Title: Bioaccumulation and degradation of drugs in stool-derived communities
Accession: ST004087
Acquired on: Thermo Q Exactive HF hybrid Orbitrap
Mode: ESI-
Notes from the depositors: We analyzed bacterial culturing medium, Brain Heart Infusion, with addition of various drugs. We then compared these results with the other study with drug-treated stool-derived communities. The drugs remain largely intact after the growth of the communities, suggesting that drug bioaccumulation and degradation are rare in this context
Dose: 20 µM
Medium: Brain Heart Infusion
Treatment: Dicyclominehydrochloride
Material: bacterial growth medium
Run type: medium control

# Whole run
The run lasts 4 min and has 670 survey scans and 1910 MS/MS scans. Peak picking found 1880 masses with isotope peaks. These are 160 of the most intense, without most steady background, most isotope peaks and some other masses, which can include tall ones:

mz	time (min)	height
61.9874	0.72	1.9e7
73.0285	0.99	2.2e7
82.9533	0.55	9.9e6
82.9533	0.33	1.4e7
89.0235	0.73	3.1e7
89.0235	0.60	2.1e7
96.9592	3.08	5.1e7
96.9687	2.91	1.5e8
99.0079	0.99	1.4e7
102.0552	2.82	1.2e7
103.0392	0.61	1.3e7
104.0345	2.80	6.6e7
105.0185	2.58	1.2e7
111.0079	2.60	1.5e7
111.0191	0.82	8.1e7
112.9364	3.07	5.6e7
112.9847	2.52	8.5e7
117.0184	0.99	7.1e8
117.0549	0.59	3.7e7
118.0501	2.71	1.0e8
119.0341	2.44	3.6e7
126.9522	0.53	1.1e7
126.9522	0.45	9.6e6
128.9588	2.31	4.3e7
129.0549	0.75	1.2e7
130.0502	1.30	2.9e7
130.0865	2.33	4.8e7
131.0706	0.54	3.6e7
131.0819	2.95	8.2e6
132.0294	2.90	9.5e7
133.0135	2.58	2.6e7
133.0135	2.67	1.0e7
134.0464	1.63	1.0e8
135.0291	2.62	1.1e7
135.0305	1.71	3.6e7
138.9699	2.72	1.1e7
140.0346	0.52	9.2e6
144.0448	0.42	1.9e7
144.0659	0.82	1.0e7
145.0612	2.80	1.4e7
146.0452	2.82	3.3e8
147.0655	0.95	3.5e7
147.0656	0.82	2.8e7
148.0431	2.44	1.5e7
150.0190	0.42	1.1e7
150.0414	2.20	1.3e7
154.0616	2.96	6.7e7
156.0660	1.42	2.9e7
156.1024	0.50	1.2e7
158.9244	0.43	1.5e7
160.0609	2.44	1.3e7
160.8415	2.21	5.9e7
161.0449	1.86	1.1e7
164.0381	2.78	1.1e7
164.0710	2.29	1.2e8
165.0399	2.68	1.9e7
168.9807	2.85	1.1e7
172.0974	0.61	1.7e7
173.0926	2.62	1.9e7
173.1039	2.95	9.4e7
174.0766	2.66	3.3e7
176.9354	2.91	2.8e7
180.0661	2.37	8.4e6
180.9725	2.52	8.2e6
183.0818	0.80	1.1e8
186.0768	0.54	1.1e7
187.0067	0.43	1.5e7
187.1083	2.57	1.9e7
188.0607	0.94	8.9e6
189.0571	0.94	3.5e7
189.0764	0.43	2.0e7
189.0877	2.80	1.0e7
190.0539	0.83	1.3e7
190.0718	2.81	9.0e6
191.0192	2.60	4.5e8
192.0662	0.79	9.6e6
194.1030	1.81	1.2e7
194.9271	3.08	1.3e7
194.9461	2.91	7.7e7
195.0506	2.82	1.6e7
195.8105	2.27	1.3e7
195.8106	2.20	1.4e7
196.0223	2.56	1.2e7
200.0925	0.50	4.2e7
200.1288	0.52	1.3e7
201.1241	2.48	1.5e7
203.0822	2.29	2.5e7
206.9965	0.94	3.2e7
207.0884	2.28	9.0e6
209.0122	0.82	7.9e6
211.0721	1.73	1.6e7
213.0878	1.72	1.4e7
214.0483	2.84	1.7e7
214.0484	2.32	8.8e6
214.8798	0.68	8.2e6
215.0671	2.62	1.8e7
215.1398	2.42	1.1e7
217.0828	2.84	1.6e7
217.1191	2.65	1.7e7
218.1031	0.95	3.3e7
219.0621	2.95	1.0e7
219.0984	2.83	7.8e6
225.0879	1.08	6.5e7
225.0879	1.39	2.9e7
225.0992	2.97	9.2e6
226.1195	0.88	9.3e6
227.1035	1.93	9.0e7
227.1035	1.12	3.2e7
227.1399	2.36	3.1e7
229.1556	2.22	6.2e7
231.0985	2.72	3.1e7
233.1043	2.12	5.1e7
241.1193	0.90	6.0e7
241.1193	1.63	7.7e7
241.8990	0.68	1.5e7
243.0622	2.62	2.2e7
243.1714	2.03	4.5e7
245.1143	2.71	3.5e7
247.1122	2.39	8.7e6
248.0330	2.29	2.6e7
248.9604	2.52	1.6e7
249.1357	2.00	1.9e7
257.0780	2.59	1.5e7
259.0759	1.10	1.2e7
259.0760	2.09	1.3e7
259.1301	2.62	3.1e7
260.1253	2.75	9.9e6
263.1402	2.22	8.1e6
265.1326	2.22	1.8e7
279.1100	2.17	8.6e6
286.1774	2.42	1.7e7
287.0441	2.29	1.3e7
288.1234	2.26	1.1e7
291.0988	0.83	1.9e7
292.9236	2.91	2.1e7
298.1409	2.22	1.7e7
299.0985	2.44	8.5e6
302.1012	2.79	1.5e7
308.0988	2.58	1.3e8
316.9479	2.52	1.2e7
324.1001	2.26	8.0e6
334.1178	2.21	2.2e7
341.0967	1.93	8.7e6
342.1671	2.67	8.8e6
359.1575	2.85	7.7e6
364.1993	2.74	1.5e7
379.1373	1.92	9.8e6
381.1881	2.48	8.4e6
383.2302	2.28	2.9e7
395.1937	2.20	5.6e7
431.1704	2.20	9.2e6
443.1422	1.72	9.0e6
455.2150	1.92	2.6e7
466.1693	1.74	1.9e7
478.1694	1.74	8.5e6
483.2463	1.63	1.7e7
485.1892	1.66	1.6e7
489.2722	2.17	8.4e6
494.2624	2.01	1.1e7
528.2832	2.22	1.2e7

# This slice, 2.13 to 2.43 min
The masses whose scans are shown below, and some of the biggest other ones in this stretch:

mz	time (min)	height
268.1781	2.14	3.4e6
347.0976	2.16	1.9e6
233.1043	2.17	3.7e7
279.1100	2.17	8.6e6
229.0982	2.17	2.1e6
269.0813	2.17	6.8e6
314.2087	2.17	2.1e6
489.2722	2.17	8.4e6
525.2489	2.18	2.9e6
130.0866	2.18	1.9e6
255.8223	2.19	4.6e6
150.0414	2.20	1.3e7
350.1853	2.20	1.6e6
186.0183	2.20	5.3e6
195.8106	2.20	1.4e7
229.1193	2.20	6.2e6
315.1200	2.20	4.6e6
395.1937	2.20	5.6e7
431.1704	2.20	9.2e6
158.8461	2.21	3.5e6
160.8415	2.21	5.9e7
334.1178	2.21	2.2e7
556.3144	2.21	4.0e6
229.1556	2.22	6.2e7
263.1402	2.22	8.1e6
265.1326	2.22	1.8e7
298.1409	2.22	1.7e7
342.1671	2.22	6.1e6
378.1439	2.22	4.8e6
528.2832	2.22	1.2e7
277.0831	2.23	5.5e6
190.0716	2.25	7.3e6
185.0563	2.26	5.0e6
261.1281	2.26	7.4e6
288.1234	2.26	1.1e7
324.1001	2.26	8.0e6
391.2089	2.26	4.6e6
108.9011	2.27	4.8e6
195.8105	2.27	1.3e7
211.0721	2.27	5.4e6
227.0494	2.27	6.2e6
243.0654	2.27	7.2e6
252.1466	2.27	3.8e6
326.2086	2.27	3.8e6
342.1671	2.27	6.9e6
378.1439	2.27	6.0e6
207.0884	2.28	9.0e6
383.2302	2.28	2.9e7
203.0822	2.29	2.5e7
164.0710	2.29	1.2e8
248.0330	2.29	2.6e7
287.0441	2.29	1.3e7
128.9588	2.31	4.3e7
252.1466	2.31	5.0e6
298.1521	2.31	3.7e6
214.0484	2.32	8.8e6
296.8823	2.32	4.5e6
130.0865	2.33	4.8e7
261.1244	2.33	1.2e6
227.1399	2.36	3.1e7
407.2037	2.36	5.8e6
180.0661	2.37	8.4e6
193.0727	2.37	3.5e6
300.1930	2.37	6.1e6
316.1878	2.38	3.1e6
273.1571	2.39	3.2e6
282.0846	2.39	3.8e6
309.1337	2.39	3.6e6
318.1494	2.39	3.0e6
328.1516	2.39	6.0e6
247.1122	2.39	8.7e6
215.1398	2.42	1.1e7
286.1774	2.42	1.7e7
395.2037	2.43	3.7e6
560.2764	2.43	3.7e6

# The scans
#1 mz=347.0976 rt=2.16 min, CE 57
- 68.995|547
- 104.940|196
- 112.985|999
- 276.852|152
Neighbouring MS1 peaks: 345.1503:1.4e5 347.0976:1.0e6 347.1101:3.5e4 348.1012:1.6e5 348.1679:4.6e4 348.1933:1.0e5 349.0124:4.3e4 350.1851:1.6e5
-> Ion formula C13H16N4NaO6-; adduct and structure open. This ion alone may not settle the call.
Assigned peaks:
- 112.985 C2H2NaO4-
- 68.995 CH2NaO2-

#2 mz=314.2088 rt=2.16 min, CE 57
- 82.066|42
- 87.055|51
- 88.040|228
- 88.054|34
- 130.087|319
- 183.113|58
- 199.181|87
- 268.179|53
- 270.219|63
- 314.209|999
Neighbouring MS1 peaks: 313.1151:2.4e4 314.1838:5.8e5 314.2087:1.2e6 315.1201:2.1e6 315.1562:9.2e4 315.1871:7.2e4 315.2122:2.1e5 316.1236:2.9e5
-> Ion C15H28N3O4-, likely [M-H]- of C15H29N3O4; structure open.
Assigned peaks:
- 314.209 C15H28N3O4- precursor
- 270.219 C14H28N3O2- (loss of CO2)
- 199.181 C11H23N2O-
- 183.113 C9H15N2O2-
- 130.087 C6H12NO2-
- 88.040 C3H6NO2-
- 87.055 C3H7N2O-
- 82.066 C5H8N-
Chance of each structure for C15H29N3O4 [M-H]-:
- Ala-Leu-Leu, CC(C)CC(NC(=O)C(CC(C)C)NC(=O)C(C)N)C(=O)O 20%
- Ala-Ile-Ile, CCC(C)C(NC(=O)C(NC(=O)C(C)N)C(C)CC)C(=O)O 7%
- Ala-Leu-Ile, CCC(C)C(NC(=O)C(CC(C)C)NC(=O)C(C)N)C(=O)O 7%
- Ala-Ile-Leu, CCC(C)C(NC(=O)C(C)N)C(=O)NC(CC(C)C)C(=O)O 6%
- not listed 60%

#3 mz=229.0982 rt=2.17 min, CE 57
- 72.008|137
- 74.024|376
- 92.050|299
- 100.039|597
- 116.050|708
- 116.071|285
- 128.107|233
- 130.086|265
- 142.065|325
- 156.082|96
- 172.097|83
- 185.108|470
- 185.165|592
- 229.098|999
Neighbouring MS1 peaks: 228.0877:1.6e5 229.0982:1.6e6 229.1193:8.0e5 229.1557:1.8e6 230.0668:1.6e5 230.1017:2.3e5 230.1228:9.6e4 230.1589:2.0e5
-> Ion formula C13H13N2O2-; adduct and structure open.
Assigned peaks:
- 229.098 C13H13N2O2- precursor
- 185.108 C12H13N2- (loss of CO2)
- 156.082 C11H10N- (loss of C2H3NO2)
- 142.065 C10H8N- (loss of C3H5NO2)
- 116.050 C8H6N-
- 100.039 C4H6NO2-
- 92.050 C6H6N-
- 74.024 C2H4NO2-
- 72.008 C2H2NO2-

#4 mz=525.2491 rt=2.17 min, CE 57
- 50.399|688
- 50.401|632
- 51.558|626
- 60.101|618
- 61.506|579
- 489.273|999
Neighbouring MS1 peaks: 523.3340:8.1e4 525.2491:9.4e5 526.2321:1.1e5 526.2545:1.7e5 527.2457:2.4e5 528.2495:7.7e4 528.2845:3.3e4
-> Tentative composition C25H38ClN4O6-. This ion alone may not settle the call. Some main peaks are unassigned, so the spectrum may be mixed.

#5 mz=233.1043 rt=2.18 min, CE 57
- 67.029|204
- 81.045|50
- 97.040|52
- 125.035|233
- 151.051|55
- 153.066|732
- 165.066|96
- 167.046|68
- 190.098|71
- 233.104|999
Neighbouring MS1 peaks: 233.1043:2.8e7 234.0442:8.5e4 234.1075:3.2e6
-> [M-H]- of C11H14N4O2. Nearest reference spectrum Cyclo(his-pro), O=C1NC(Cc2cnc[nH]2)C(=O)N2CCCC12; the fit is partial, so an isomer is as likely.
Assigned peaks:
- 233.104 C11H13N4O2- precursor
- 190.098 C10H12N3O- (loss of HNCO)
- 165.066 C8H9N2O2- (loss of C3H4N2)
- 153.066 C7H9N2O2- (loss of C4H4N2)
- 151.051 C7H7N2O2- (loss of C4H6N2)
- 125.035 C5H5N2O2-
- 97.040 C4H5N2O-
- 81.045 C4H5N2-
- 67.029 C3H3N2-

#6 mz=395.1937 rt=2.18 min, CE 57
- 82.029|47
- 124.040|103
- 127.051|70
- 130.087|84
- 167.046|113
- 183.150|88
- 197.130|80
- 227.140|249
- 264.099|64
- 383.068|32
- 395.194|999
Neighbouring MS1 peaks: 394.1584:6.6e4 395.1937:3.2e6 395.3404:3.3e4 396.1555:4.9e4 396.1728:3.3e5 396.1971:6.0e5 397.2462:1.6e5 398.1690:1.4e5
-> Ion C18H27N4O6-, likely [M-H]- of C18H28N4O6; structure open. Likely class: Polypeptides.
Assigned peaks:
- 395.194 C18H27N4O6- precursor
- 227.140 C11H19N2O3-
- 197.130 C10H17N2O2-
- 183.150 C10H19N2O-
- 167.046 C7H7N2O3-
- 130.087 C6H12NO2-
- 127.051 C5H7N2O2-
- 124.040 C6H6NO2-
- 82.029 C4H4NO-
Chance of each structure for C18H28N4O6 [M-H]-:
- CCC(C)C(NC(=O)C1CCCN1C(=O)CNC(=O)C1CCC(=O)N1)C(=O)O (in silico) 9%
- CC(C)CC(NC(=O)C1CCCN1C(=O)CNC(=O)C1CCC(=O)N1)C(=O)O (in silico) 7%
- not listed 84%

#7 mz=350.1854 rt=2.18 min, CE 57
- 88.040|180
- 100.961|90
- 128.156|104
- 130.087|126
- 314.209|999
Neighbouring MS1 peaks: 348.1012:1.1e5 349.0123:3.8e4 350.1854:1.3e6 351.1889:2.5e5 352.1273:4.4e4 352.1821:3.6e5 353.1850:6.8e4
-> Appears at about the same time as scan 2, and the two masses fit one molecule, C15H29N3O4, as [M-H]- there and [M+Cl]- here. So this ion is probably C15H29ClN3O4-.
Assigned peaks:
- 314.209 C15H28N3O4- (loss of HCl)
- 130.087 C6H12NO2-
- 88.040 C3H6NO2-
Chance of each structure for C15H29N3O4 [M+Cl]-:
- Leu-Leu-Ala, CC(C)CC(N)C(=O)NC(CC(C)C)C(=O)NC(C)C(=O)O 10%
- Ile-Ile-Ala, CCC(C)C(N)C(=O)NC(C(=O)NC(C)C(=O)O)C(C)CC 8%
- Leu-Ile-Ala, CCC(C)C(NC(=O)C(N)CC(C)C)C(=O)NC(C)C(=O)O 5%
- Ile-Leu-Ala, CCC(C)C(N)C(=O)NC(CC(C)C)C(=O)NC(C)C(=O)O 4%
- Ile-Ala-Leu, CCC(C)C(N)C(=O)NC(C)C(=O)NC(CC(C)C)C(=O)O 4%
- not listed 69%

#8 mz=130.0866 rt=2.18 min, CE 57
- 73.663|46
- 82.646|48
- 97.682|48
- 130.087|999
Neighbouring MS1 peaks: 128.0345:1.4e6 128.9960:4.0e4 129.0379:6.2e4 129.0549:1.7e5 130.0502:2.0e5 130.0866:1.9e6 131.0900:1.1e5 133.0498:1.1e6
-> Tentative composition C6H12NO2-. A better scan would help confirm this.

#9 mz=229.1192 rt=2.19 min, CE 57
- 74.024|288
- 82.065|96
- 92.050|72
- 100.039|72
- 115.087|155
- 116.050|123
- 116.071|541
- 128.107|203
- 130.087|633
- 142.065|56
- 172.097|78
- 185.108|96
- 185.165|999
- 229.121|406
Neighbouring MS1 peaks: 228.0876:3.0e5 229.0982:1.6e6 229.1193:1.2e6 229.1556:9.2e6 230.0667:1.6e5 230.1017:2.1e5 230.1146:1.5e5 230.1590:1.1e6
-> Ion C10H17N2O4-, likely [M-H]- of C10H18N2O4; structure open. The spectrum may be mixed.
Assigned peaks:
- 172.097 C8H14NO3- (loss of C2H3NO)
- 130.087 C6H12NO2- (loss of C4H5NO2)
- 128.107 C7H14NO-
- 116.071 C5H10NO2-
- 116.050 C8H6N-
- 115.087 C5H11N2O-
- 100.039 C4H6NO2-
- 92.050 C6H6N-
- 82.065 C5H8N-
- 74.024 C2H4NO2-

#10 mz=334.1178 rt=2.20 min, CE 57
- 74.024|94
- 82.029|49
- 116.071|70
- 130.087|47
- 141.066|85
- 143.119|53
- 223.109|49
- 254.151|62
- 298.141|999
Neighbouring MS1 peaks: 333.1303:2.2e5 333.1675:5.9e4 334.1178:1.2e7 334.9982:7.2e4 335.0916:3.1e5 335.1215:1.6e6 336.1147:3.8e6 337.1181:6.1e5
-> Ion C13H21ClN3O5-, likely [M+Cl]- of C13H21N3O5; structure open.
Assigned peaks:
- 298.141 C13H20N3O5- (loss of HCl)
- 254.151 C12H20N3O3- (loss of CHClO2)
- 143.119 C7H15N2O-
- 141.066 C6H9N2O2-
- 130.087 C6H12NO2-
- 116.071 C5H10NO2-
- 82.029 C4H4NO-
- 74.024 C2H4NO2-
Chance of each structure for C13H21N3O5 [M+Cl]-:
- CC(C)CC(NC(=O)C1CCC(=O)N1)C(=O)NCC(=O)O (in silico) 14%
- CCC(C)C(NC(=O)C1CCC(=O)N1)C(=O)NCC(=O)O (in silico) 5%
- not listed 81%

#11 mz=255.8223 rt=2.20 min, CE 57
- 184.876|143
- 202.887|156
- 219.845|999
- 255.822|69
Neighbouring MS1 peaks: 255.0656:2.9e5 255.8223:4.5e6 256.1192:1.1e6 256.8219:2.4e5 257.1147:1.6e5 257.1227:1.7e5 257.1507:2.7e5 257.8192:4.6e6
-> Reads as inorganic or metal-containing ion.

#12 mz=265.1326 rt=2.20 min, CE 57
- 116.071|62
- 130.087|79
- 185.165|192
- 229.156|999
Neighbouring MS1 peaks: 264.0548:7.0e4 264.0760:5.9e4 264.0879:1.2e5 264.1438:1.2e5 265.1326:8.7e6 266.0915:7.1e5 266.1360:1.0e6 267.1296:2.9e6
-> Ion C11H22ClN2O3-, likely [M+Cl]- of C11H22N2O3; structure open.
Assigned peaks:
- 229.156 C11H21N2O3- (loss of HCl)
- 185.165 C10H21N2O- (loss of CHClO2)
- 130.087 C6H12NO2-
- 116.071 C5H10NO2-
Chance of each structure for C11H22N2O3 [M+Cl]-:
- Valylleucine, CC(C)CC(NC(=O)C(N)C(C)C)C(=O)O 27%
- ValylIsoleucine, CCC(C)C(NC(=O)C(N)C(C)C)C(=O)O 14%
- Leucylvaline, CC(C)CC(N)C(=O)NC(C(=O)O)C(C)C 4%
- not listed 55%

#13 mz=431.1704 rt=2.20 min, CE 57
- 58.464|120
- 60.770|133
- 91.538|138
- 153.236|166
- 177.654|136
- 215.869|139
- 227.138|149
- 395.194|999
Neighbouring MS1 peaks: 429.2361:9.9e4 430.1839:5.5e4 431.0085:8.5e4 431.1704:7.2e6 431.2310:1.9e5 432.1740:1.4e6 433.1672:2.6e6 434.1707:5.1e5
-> Elutes with scan 6, and together they fit one molecule, C18H28N4O6, as [M-H]- there and [M+Cl]- here. So this ion is probably C18H28ClN4O6-.
Assigned peaks:
- 395.194 C18H27N4O6- (loss of HCl)
- 227.138 C11H19N2O3-

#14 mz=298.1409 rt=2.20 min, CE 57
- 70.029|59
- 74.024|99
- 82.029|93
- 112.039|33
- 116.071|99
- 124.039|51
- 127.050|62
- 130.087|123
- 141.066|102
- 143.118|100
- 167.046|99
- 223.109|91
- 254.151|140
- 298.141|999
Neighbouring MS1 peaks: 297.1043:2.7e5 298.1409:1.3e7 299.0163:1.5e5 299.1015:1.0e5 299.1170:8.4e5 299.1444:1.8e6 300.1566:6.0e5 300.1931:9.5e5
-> Comes out with scan 10, and together they fit one molecule, C13H21N3O5, as [M+Cl]- there and [M-H]- here. The ion is then C13H20N3O5-.
Assigned peaks:
- 298.141 C13H20N3O5- precursor
- 254.151 C12H20N3O3- (loss of CO2)
- 223.109 C11H15N2O3- (loss of C2H5NO2)
- 167.046 C7H7N2O3-
- 143.118 C7H15N2O-
- 141.066 C6H9N2O2-
- 130.087 C6H12NO2-
- 127.050 C5H7N2O2-
- 124.039 C6H6NO2-
- 116.071 C5H10NO2-
- 112.039 C5H6NO2-
- 82.029 C4H4NO-
- 74.024 C2H4NO2-
- 70.029 C3H4NO-

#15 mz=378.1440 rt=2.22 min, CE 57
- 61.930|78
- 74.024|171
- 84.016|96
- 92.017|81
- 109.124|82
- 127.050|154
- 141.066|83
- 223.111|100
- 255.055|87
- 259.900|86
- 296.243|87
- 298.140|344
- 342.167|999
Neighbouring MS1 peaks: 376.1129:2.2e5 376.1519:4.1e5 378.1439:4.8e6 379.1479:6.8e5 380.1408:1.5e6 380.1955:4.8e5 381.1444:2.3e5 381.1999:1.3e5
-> Ion C15H25ClN3O6-, likely [M+Cl]- of C15H25N3O6; structure open. This ion alone may not settle the call.
Assigned peaks:
- 342.167 C15H24N3O6- (loss of HCl)
- 223.111 C10H20ClO3-
- 141.066 C6H9N2O2-
- 127.050 C5H7N2O2-
- 74.024 C2H4NO2-

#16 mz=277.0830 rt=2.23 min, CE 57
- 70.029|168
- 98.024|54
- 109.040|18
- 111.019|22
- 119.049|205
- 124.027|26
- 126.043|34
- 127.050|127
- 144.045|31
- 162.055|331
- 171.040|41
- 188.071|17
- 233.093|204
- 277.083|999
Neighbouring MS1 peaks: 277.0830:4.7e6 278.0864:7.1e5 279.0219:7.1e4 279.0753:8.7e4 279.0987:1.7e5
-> Ion C13H13N2O5-, likely [M-H]- of C13H14N2O5; structure open.
Assigned peaks:
- 277.083 C13H13N2O5- precursor
- 233.093 C12H13N2O3- (loss of CO2)
- 188.071 C11H10NO2- (loss of C2H3NO3)
- 171.040 C6H7N2O4-
- 162.055 C9H8NO2-
- 144.045 C9H6NO-
- 127.050 C5H7N2O2-
- 119.049 C8H7O-
- 111.019 C4H3N2O2-
- 109.040 C5H5N2O-
- 98.024 C4H4NO2-
- 70.029 C3H4NO-
Chance of each structure for C13H14N2O5 [M-H]-:
- O=C(O)CC1NC(=O)C(Cc2ccc(O)cc2)NC1=O (in silico) 18%
- not listed 82%

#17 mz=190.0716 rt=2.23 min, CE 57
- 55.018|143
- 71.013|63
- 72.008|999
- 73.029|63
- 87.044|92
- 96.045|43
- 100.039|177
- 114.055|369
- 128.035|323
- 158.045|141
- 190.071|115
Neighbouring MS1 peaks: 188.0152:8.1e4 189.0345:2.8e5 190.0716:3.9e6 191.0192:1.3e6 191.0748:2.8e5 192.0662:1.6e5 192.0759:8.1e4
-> Ion C7H12NO5-, likely [M-H]- of C7H13NO5; structure open.
Assigned peaks:
- 190.071 C7H12NO5- precursor
- 158.045 C6H8NO4- (loss of CH4O)
- 128.035 C5H6NO3- (loss of C2H6O2)
- 114.055 C5H8NO2- (loss of C2H4O3)
- 100.039 C4H6NO2- (loss of C3H6O3)
- 96.045 C5H6NO- (loss of C2H6O4)
- 87.044 C4H7O2-
- 73.029 C3H5O2-
- 72.008 C2H2NO2-
- 71.013 C3H3O2-
- 55.018 C3H3O-
Chance of each structure for C7H13NO5 [M-H]-:
- COC(=O)C(C)NC(CO)C(=O)O (in silico) 7%
- COC(=O)C(CO)NC(C)C(=O)O (in silico) 3%
- not listed 90%

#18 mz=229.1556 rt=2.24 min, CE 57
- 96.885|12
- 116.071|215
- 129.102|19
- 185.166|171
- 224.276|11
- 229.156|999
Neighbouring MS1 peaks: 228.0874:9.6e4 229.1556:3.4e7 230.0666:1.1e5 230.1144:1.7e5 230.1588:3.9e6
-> Comes out with scan 12, and the two masses fit one molecule, C11H22N2O3, as [M+Cl]- there and [M-H]- here. That would make the ion C11H21N2O3-.
Assigned peaks:
- 229.156 C11H21N2O3- precursor
- 185.166 C10H21N2O- (loss of CO2)
- 129.102 C6H13N2O-
- 116.071 C5H10NO2-
Chance of each structure for C11H22N2O3 [M-H]-:
- Leucylvaline, CC(C)CC(N)C(=O)NC(C(=O)O)C(C)C 27%
- H-Ile-Val-OH, CCC(C)C(N)C(=O)NC(C(=O)O)C(C)C 12%
- not listed 61%

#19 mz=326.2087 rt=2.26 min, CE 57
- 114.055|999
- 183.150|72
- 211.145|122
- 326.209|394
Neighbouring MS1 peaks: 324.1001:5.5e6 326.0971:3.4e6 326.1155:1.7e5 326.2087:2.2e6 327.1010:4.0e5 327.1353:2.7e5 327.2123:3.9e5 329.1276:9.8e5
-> Ion C16H28N3O4-, likely [M-H]- of C16H29N3O4; structure open.
Assigned peaks:
- 326.209 C16H28N3O4- precursor
- 211.145 C11H19N2O2-
- 183.150 C10H19N2O-
- 114.055 C5H8NO2-

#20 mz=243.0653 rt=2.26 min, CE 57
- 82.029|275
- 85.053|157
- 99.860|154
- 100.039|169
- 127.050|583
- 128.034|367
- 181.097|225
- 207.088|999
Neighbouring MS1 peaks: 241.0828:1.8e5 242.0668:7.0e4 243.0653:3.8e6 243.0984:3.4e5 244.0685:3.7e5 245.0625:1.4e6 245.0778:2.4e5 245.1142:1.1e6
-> Ion C9H12ClN4O2-, likely [M+Cl]- of C9H12N4O2; structure open. This ion alone may not settle the call.
Assigned peaks:
- 207.088 C9H11N4O2- (loss of HCl)
- 127.050 C5H7N2O2-
- 100.039 C4H6NO2-
- 82.029 C4H4NO-

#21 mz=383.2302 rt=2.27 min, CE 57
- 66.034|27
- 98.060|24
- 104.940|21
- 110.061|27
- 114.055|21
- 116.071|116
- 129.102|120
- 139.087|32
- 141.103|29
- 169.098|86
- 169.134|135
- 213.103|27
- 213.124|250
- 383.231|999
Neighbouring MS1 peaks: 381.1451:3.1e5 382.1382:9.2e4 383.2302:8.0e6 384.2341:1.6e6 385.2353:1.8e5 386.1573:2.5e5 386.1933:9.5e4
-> Ion formula C18H31N4O5-; adduct and structure open.
Assigned peaks:
- 383.231 C18H31N4O5- precursor
- 213.124 C10H17N2O3-
- 169.134 C9H17N2O-
- 169.098 C8H13N2O2-
- 141.103 C7H13N2O-
- 139.087 C7H11N2O-
- 129.102 C6H13N2O-
- 116.071 C5H10NO2-
- 114.055 C5H8NO2-
- 110.061 C6H8NO-
- 98.060 C5H8NO-
- 66.034 C4H4N-

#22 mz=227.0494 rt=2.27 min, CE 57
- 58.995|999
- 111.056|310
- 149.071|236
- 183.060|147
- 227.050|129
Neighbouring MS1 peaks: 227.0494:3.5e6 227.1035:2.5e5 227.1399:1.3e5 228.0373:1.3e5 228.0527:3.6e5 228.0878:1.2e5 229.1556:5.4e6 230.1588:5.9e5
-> Ion C9H11N2O3S-, likely [M-H]- of C9H12N2O3S; structure open.
Assigned peaks:
- 227.050 C9H11N2O3S- precursor
- 183.060 C8H11N2OS- (loss of CO2)
- 149.071 C8H9N2O- (loss of CH2O2S)
- 111.056 C5H7N2O-
- 58.995 C2H3S-

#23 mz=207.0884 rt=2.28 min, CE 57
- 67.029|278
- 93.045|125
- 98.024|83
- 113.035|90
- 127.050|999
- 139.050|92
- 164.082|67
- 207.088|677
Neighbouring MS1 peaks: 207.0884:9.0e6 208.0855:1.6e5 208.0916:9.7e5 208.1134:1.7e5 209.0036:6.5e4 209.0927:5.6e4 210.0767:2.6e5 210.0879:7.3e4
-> Elutes with scan 20, and the two masses fit one molecule, C9H12N4O2, as [M+Cl]- there and [M-H]- here. So this ion is probably C9H11N4O2-.
Assigned peaks:
- 207.088 C9H11N4O2- precursor
- 164.082 C8H10N3O- (loss of HNCO)
- 139.050 C6H7N2O2- (loss of C3H4N2)
- 127.050 C5H7N2O2- (loss of C4H4N2)
- 113.035 C4H5N2O2- (loss of C5H6N2)
- 98.024 C4H4NO2-
- 93.045 C5H5N2-
- 67.029 C3H3N2-
Chance of each structure for C9H12N4O2 [M-H]-:
- 3-(1H-imidazol-5-ylmethyl)-6-methylpiperazine-2,5-dione, CC1NC(=O)C(Cc2cnc[nH]2)NC1=O (in silico) 15%
- not listed 85%

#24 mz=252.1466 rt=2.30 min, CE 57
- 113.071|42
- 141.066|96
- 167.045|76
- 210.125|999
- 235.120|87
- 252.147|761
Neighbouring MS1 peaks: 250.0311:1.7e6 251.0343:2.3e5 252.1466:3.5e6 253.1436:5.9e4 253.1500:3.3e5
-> [M-H]- of C11H19N5O2; a weak lead is Verpacamide A, NC(N)=NCCCC1NC(=O)C2CCCN2C1=O or something close to it.
Assigned peaks:
- 252.147 C11H18N5O2- precursor
- 235.120 C11H15N4O2- (loss of NH3)
- 210.125 C10H16N3O2- (loss of CH2N2)
- 141.066 C6H9N2O2-
- 113.071 C5H9N2O-

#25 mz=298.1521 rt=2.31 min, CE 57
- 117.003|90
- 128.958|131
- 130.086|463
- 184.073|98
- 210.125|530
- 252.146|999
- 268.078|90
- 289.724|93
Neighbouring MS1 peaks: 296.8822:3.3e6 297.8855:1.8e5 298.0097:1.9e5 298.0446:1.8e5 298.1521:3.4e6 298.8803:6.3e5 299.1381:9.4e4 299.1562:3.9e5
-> Elutes with scan 24, and the two masses fit one molecule, C11H19N5O2, as [M-H]- there and [M+HCOO]- here. That would make the ion C12H20N5O4-.
Assigned peaks:
- 252.146 C11H18N5O2- (loss of CH2O2)
- 210.125 C10H16N3O2- (loss of C2H4N2O2)
- 130.086 C6H12NO2-

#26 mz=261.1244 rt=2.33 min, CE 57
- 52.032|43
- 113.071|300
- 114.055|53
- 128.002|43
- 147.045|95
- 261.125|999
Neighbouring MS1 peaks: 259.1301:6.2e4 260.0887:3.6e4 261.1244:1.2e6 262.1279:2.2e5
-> Ion formula C14H17N2O3-; adduct and structure open.
Assigned peaks:
- 261.125 C14H17N2O3- precursor
- 147.045 C9H7O2-
- 114.055 C5H8NO2-
- 113.071 C5H9N2O-

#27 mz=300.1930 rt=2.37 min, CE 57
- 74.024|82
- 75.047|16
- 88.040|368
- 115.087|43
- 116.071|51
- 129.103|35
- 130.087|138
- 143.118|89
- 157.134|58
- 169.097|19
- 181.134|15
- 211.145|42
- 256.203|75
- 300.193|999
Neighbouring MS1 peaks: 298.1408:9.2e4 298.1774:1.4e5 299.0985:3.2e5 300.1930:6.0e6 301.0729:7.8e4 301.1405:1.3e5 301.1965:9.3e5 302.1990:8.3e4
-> Ion C14H26N3O4-, likely [M-H]- of C14H27N3O4; structure open.
Assigned peaks:
- 300.193 C14H26N3O4- precursor
- 256.203 C13H26N3O2- (loss of CO2)
- 211.145 C11H19N2O2- (loss of C3H7NO2)
- 181.134 C10H17N2O-
- 169.097 C8H13N2O2-
- 157.134 C8H17N2O-
- 143.118 C7H15N2O-
- 130.087 C6H12NO2-
- 129.103 C6H13N2O-
- 116.071 C5H10NO2-
- 115.087 C5H11N2O-
- 88.040 C3H6NO2-
- 74.024 C2H4NO2-
Chance of each structure for C14H27N3O4 [M-H]-:
- Leu-Val-Ala, CC(C)CC(N)C(=O)NC(C(=O)NC(C)C(=O)O)C(C)C 9%
- Ile-Val-Ala, CCC(C)C(N)C(=O)NC(C(=O)NC(C)C(=O)O)C(C)C 3%
- not listed 88%

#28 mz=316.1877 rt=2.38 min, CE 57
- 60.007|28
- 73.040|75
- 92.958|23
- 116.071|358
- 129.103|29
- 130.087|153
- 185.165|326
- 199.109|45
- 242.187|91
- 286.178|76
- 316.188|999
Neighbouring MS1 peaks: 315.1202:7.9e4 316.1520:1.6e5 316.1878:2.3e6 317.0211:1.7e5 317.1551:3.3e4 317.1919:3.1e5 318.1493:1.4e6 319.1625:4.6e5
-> Ion C14H26N3O5-, likely [M-H]- of C14H27N3O5; structure open. Likely class: Carboxylic acids and derivatives.
Assigned peaks:
- 316.188 C14H26N3O5- precursor
- 286.178 C13H24N3O4- (loss of CH2O)
- 242.187 C12H24N3O2- (loss of C2H2O3)
- 199.109 C9H15N2O3-
- 185.165 C10H21N2O-
- 130.087 C6H12NO2-
- 129.103 C6H13N2O-
- 116.071 C5H10NO2-
- 73.040 C2H5N2O-
- 60.007 CH2NO2-
Chance of each structure for C14H27N3O5 [M-H]-:
- Ser-Ile-Val, CCC(C)C(NC(=O)C(N)CO)C(=O)NC(C(=O)O)C(C)C 17%
- Ser-Leu-Val, CC(C)CC(NC(=O)C(N)CO)C(=O)NC(C(=O)O)C(C)C 16%
- not listed 67%

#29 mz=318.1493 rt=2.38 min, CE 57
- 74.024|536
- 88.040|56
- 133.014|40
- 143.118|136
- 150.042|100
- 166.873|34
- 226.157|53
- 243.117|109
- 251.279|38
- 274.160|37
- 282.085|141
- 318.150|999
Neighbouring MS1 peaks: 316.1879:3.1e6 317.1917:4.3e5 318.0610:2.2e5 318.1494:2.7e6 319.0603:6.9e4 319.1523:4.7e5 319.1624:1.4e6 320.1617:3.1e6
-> Ion formula C13H24N3O4S-; adduct and structure open.
Assigned peaks:
- 318.150 C13H24N3O4S- precursor
- 274.160 C12H24N3O2S- (loss of CO2)
- 243.117 C11H19N2O2S- (loss of C2H5NO2)
- 143.118 C7H15N2O-
- 88.040 C3H6NO2-
- 74.024 C2H4NO2-

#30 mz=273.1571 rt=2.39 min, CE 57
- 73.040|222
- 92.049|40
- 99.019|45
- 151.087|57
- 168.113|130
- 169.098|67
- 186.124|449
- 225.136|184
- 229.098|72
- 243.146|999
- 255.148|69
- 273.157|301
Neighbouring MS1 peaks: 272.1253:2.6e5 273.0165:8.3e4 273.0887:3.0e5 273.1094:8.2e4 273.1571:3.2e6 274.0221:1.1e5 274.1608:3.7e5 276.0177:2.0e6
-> Ion C11H21N4O4-, likely [M-H]- of C11H22N4O4; structure open.
Assigned peaks:
- 273.157 C11H21N4O4- precursor
- 243.146 C10H19N4O3- (loss of CH2O)
- 225.136 C10H17N4O2- (loss of CH4O2)
- 186.124 C8H16N3O2- (loss of C3H5NO2)
- 169.098 C8H13N2O2-
- 168.113 C8H14N3O-
- 151.087 C8H11N2O-
- 99.019 C3H3N2O2-
- 92.049 C6H6N-
- 73.040 C2H5N2O-
Chance of each structure for C11H22N4O4 [M-H]-:
- CC(C)CC(NC(=O)C(N)CO)C(=O)NCC(N)=O 23%
- CCC(C)C(NC(=O)C(N)CO)C(=O)NCC(N)=O (in silico) 3%
- not listed 74%

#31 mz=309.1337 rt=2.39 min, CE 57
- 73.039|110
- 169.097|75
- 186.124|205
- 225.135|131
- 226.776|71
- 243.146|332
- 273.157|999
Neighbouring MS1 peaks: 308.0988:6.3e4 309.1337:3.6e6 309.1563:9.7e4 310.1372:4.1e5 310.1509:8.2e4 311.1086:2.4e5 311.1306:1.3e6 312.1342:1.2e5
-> Comes out with scan 30, and the two masses fit one molecule, C11H22N4O4, as [M-H]- there and [M+Cl]- here. The ion is then C11H22ClN4O4-.
Assigned peaks:
- 273.157 C11H21N4O4- (loss of HCl)
- 243.146 C10H19N4O3- (loss of CH3ClO)
- 186.124 C8H16N3O2-
- 169.097 C8H13N2O2-
- 73.039 C2H5N2O-
Chance of each structure for C11H22N4O4 [M+Cl]-:
- CC(C)CC(NC(=O)C(N)CO)C(=O)NCC(N)=O 15%
- CCC(C)C(NC(=O)C(N)CO)C(=O)NCC(N)=O (in silico) 6%
- not listed 79%

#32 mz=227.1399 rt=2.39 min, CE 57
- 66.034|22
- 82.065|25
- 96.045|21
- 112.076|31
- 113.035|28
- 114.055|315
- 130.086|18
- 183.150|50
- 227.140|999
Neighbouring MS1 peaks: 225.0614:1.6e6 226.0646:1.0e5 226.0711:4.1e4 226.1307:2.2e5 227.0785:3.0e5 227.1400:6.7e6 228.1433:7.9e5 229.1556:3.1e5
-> Ion formula C11H19N2O3-; adduct and structure open.
Assigned peaks:
- 227.140 C11H19N2O3- precursor
- 183.150 C10H19N2O- (loss of CO2)
- 130.086 C6H12NO2- (loss of C5H7NO)
- 114.055 C5H8NO2-
- 113.035 C4H5N2O2-
- 112.076 C6H10NO-
- 96.045 C5H6NO-
- 82.065 C5H8N-
- 66.034 C4H4N-

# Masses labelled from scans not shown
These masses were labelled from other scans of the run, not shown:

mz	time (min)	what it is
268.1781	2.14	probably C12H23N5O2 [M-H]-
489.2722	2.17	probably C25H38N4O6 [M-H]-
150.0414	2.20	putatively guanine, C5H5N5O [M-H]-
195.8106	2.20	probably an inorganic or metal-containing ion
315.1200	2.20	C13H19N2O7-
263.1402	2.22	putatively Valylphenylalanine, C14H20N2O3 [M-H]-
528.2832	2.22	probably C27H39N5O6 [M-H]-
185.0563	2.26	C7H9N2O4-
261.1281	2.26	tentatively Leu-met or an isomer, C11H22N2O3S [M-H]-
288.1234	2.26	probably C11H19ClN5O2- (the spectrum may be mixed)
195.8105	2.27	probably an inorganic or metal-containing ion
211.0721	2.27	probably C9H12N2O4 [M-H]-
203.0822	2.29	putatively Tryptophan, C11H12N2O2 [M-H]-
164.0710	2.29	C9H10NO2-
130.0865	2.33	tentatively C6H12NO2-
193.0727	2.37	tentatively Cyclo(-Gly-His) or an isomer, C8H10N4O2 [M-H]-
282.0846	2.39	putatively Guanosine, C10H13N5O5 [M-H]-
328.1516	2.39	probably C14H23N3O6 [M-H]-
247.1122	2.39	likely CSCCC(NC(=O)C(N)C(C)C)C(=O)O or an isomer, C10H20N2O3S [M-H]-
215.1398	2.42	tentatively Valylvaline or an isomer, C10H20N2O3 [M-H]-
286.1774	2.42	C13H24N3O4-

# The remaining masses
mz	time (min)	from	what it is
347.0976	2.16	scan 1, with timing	probably C13H16N4NaO6-, though it may just be [M+CF3COO]- of the molecule that gives 233.1043 (tentatively Cyclo(his-pro) or an isomer)
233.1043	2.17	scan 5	tentatively Cyclo(his-pro) or an isomer, C11H14N4O2 [M-H]-
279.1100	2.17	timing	probably [M+HCOO]- of the molecule that gives 233.1043 (tentatively Cyclo(his-pro) or an isomer)
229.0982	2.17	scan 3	C13H13N2O2-
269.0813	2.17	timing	probably [M+Cl]- of the molecule that gives 233.1043 (tentatively Cyclo(his-pro) or an isomer)
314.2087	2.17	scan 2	probably C15H29N3O4 [M-H]-
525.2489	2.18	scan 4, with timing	probably [M+Cl]- of the molecule that gives 489.2722 (C25H38N4O6)
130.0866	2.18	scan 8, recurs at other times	tentatively C6H12NO2- (perhaps background, or a peak's tail)
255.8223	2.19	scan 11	probably an inorganic or metal-containing ion
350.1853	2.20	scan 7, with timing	probably [M+Cl]- of the molecule that gives 314.2087 (C15H29N3O4)
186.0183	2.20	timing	probably [M+Cl]- of the molecule that gives 150.0414 (putatively guanine)
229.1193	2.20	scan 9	probably C10H18N2O4 [M-H]- (the spectrum may be mixed)
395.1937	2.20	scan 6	probably C18H28N4O6 [M-H]-
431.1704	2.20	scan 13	probably C18H28N4O6 [M+Cl]-
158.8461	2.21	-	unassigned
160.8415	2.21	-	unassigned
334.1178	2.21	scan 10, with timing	probably [M+Cl]- of the molecule that gives 298.1409 (C13H21N3O5)
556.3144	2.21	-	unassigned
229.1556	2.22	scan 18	probably C11H22N2O3 [M-H]-
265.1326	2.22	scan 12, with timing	probably [M+Cl]- of the molecule that gives 229.1556 (C11H22N2O3)
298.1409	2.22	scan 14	probably C13H21N3O5 [M-H]-
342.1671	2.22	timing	probably [M-H]- of the molecule that gives 378.1439 (C15H25N3O6)
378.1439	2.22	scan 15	probably C15H25N3O6 [M+Cl]-
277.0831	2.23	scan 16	probably C13H14N2O5 [M-H]-
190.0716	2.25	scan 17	probably C7H13NO5 [M-H]-
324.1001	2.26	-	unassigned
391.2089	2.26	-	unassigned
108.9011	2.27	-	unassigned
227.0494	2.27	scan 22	probably C9H12N2O3S [M-H]-
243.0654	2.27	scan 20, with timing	probably [M+Cl]- of the molecule that gives 207.0884 (C9H12N4O2)
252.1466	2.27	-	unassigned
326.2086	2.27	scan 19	probably C16H29N3O4 [M-H]-
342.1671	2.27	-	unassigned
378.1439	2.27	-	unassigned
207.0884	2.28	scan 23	probably C9H12N4O2 [M-H]-
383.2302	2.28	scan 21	C18H31N4O5-
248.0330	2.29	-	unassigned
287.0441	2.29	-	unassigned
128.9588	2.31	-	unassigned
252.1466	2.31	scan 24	tentatively Verpacamide A or an isomer, C11H19N5O2 [M-H]-
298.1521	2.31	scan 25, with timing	probably [M+HCOO]- of the molecule that gives 252.1466 (tentatively Verpacamide A or an isomer)
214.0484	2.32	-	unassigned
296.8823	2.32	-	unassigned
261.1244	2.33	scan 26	C14H17N2O3-
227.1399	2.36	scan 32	C11H19N2O3-
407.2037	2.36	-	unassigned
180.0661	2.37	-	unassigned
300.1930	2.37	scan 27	probably C14H27N3O4 [M-H]-
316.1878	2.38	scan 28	probably C14H27N3O5 [M-H]-
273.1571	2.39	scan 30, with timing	probably [M-H]- of the molecule that gives 309.1337 (C11H22N4O4)
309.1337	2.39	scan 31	probably C11H22N4O4 [M+Cl]-
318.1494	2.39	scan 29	C13H24N3O4S-
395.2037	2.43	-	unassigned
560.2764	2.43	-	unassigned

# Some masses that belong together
- At 2.17 min, 3 masses probably come from one molecule, tentatively Cyclo(his-pro) or an isomer (C11H14N4O2): 233.1043 [M-H]-, 279.1100 [M+HCOO]- and 269.0813 [M+Cl]-.
- At 2.17 min, 2 masses probably come from one molecule, C15H29N3O4: 314.2087 [M-H]- and 350.1853 [M+Cl]-.
- At 2.17 min, 2 masses probably come from one molecule, C25H38N4O6: 489.2722 [M-H]- and 525.2489 [M+Cl]-.
- At 2.20 min, 2 masses probably come from one molecule, putatively guanine (C5H5N5O): 150.0414 [M-H]- and 186.0183 [M+Cl]-.
- At 2.22 min, 2 masses probably come from one molecule, C11H22N2O3: 229.1556 [M-H]- and 265.1326 [M+Cl]-.
- At 2.22 min, 2 masses probably come from one molecule, C13H21N3O5: 298.1409 [M-H]- and 334.1178 [M+Cl]-.
- At 2.22 min, 2 masses probably come from one molecule, C15H25N3O6: 378.1439 [M+Cl]- and 342.1671 [M-H]-.
- At 2.28 min, 2 masses probably come from one molecule, C9H12N4O2: 207.0884 [M-H]- and 243.0654 [M+Cl]-.
- At 2.31 min, 2 masses probably come from one molecule, tentatively Verpacamide A or an isomer (C11H19N5O2): 252.1466 [M-H]- and 298.1521 [M+HCOO]-.
- At 2.39 min, 2 masses probably come from one molecule, C11H22N4O4: 309.1337 [M+Cl]- and 273.1571 [M-H]-.